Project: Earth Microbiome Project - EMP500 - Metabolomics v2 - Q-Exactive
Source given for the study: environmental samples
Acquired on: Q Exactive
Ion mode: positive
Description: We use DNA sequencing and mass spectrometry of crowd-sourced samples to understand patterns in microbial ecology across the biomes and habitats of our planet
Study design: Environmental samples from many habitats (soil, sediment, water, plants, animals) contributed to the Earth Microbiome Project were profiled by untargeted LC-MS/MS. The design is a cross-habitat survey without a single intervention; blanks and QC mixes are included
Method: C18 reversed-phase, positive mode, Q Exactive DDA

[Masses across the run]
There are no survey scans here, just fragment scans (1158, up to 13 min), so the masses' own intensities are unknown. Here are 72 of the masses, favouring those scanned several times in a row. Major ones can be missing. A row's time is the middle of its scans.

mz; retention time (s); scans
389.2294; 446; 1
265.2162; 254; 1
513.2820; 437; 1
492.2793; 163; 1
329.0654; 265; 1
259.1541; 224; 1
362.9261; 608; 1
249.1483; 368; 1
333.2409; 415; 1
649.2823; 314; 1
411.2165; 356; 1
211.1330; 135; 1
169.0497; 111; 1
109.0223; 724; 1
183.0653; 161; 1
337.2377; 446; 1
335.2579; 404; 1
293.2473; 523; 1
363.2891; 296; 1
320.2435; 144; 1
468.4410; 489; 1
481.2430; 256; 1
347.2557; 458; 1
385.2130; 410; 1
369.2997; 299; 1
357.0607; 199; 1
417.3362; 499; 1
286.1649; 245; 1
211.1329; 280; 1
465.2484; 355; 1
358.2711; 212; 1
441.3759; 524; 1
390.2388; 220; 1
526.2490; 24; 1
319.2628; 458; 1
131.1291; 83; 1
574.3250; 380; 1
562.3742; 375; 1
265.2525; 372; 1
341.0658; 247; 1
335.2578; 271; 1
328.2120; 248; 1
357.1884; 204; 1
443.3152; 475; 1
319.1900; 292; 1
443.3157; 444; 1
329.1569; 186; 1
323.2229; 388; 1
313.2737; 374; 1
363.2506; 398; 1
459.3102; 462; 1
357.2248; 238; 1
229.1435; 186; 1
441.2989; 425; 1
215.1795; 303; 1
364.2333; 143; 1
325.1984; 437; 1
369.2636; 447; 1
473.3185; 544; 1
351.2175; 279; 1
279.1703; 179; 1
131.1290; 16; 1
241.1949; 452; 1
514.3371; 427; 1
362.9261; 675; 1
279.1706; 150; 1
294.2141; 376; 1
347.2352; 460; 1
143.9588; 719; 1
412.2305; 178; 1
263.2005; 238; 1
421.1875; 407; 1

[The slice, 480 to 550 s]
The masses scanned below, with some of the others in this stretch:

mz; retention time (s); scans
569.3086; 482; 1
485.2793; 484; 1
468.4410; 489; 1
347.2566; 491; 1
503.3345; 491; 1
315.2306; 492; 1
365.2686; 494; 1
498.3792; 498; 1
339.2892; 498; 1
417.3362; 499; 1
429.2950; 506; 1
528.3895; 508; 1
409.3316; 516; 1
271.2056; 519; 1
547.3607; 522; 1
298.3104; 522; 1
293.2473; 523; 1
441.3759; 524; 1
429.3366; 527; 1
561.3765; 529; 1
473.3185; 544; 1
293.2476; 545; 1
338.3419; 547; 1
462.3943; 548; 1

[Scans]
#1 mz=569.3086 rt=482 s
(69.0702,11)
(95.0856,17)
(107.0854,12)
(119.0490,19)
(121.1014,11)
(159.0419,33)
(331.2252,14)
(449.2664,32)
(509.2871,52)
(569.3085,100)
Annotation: Likely formula C31H46O8 ([M+Na]+, ion C31H46NaO8+). Confidence 0.98.
Annotated peaks:
  69.0702 = C5H9+
  95.0856 = C7H11+
  107.0854 = C8H11+
  119.0490 = C8H7O+
  159.0419 = C8H8NaO2+
  331.2252 = C19H32NaO3+
  449.2664 = C27H38NaO4+ (loss of C4H8O4)
  509.2871 = C29H42NaO6+ (loss of C2H4O2)
  569.3085 = C31H46NaO8+ precursor

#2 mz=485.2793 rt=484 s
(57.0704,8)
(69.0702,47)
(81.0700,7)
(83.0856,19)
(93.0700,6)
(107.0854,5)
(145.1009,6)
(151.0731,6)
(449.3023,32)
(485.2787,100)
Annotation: Likely formula C28H43ClO3 ([M+Na]+, ion C28H43ClNaO3+). Confidence 0.97.
Chance of each structure for C28H43ClO3 [M+Na]+:
  Yonarasterol G, CC(C)C(C)C=CC(C)C1CCC2C3CC(Cl)C4(O)CC=CC(=O)C4(C)C3C(O)CC12C: 19%
  other: 81%
Annotated peaks:
  57.0704 = C4H9+
  69.0702 = C5H9+
  81.0700 = C6H9+
  83.0856 = C6H11+
  93.0700 = C7H9+
  107.0854 = C8H11+
  151.0731 = C7H12NaO2+
  449.3023 = C28H42NaO3+ (loss of HCl)
  485.2787 = C28H43ClNaO3+ precursor

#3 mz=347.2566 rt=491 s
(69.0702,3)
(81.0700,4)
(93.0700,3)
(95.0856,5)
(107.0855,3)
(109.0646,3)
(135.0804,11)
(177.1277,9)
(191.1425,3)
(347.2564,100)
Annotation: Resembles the [M+H]+ spectrum of FA 18:4 ethyl ester (m/z 305.2475); the precursor differs by +C2H2O. That gives C22H34O3 ([M+H]+). The link is tentative.
Annotated peaks:
  69.0702 = C5H9+
  81.0700 = C6H9+
  93.0700 = C7H9+
  95.0856 = C7H11+
  107.0855 = C8H11+
  109.0646 = C7H9O+
  135.0804 = C9H11O+
  177.1277 = C12H17O+ (loss of C10H18O2)
  191.1425 = C13H19O+ (loss of C9H16O2)
  347.2564 = C22H35O3+ precursor

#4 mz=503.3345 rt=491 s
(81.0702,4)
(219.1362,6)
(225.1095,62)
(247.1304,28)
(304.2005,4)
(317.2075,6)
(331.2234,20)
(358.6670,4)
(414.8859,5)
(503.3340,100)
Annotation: Ion formula C28H48NaO6+; adduct and structure open. Confidence 0.93.
Chance of each structure for C28H48O6 [M+Na]+:
  Brassinolide, CC(C)C(C)C(O)C(O)C(C)C1CCC2C3COC(=O)C4CC(O)C(O)CC4(C)C3CCC12C: 13%
  other: 87%
Annotated peaks:
  81.0702 = C6H9+
  219.1362 = C12H20NaO2+
  225.1095 = C10H18NaO4+
  247.1304 = C13H20NaO3+
  331.2234 = C19H32NaO3+ (loss of C9H16O3)
  503.3340 = C28H48NaO6+ precursor

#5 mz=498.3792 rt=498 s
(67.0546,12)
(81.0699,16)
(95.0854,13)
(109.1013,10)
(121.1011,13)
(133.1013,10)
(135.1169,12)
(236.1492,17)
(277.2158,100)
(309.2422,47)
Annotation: Ion formula C28H52NO6+; adduct and structure open. Confidence 0.90.
Annotated peaks:
  67.0546 = C5H7+
  81.0699 = C6H9+
  95.0854 = C7H11+
  109.1013 = C8H13+
  236.1492 = C10H22NO5+
  277.2158 = C18H29O2+
  309.2422 = C19H33O3+ (loss of C9H19NO3)

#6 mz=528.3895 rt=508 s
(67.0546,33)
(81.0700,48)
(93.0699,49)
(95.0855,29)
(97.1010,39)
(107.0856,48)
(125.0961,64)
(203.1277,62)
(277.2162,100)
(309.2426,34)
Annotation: Likely formula C29H50O7 ([M+NH4]+, ion C29H54NO7+). Confidence 0.91. Class: Fatty Acyls.
Annotated peaks:
  67.0546 = C5H7+
  81.0700 = C6H9+
  93.0699 = C7H9+
  95.0855 = C7H11+
  97.1010 = C7H13+
  107.0856 = C8H11+
  125.0961 = C8H13O+
  203.1277 = C10H19O4+
  277.2162 = C18H29O2+
  309.2426 = C19H33O3+

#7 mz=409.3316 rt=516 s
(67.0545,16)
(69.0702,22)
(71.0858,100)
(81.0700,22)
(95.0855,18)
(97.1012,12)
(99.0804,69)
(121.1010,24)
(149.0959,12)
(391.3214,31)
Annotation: Ion formula C25H45O4+; adduct and structure open. Confidence 0.98.
Annotated peaks:
  67.0545 = C5H7+
  69.0702 = C5H9+
  71.0858 = C5H11+
  81.0700 = C6H9+
  95.0855 = C7H11+
  97.1012 = C7H13+
  99.0804 = C6H11O+
  149.0959 = C10H13O+
  391.3214 = C25H43O3+ (loss of H2O)

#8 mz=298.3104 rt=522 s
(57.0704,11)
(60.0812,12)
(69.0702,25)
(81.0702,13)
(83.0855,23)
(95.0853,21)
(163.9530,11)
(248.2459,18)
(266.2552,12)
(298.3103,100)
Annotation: Ion formula C19H40NO+; adduct and structure open. Confidence 0.99.
Annotated peaks:
  57.0704 = C4H9+
  60.0812 = C3H10N+
  69.0702 = C5H9+
  81.0702 = C6H9+
  83.0855 = C6H11+
  95.0853 = C7H11+
  298.3103 = C19H40NO+ precursor

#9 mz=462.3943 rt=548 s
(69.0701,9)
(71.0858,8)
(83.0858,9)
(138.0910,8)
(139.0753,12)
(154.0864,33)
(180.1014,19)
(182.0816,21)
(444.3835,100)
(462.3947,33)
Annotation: Ion formula C29H52NO3+; adduct and structure open. Confidence 0.92.
Annotated peaks:
  69.0701 = C5H9+
  71.0858 = C5H11+
  83.0858 = C6H11+
  138.0910 = C8H12NO+
  139.0753 = C8H11O2+
  154.0864 = C8H12NO2+
  180.1014 = C10H14NO2+
  182.0816 = C9H12NO3+
  444.3835 = C29H50NO2+ (loss of H2O)
  462.3947 = C29H52NO3+ precursor

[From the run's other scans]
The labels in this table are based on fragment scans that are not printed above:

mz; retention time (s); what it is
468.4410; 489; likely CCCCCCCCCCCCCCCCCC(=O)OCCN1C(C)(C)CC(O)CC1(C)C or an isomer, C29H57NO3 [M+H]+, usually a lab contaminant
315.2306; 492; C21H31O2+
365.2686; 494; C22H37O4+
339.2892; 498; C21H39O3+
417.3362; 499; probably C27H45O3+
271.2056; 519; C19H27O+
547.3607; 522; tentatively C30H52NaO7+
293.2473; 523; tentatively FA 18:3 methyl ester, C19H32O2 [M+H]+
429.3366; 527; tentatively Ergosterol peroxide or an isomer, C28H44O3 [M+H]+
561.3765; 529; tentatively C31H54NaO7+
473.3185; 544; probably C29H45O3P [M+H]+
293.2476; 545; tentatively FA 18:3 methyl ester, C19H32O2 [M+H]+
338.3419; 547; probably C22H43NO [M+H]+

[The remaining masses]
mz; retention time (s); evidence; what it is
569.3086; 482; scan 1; probably C31H46O8 [M+Na]+
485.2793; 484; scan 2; probably C28H43ClO3 [M+Na]+
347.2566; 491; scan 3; probably C22H34O3 [M+H]+
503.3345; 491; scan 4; C28H48NaO6+
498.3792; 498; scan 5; C28H52NO6+
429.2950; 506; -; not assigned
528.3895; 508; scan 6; probably C29H50O7 [M+NH4]+
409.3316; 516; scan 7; C25H45O4+
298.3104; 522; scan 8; C19H40NO+
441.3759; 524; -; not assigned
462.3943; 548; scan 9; C29H52NO3+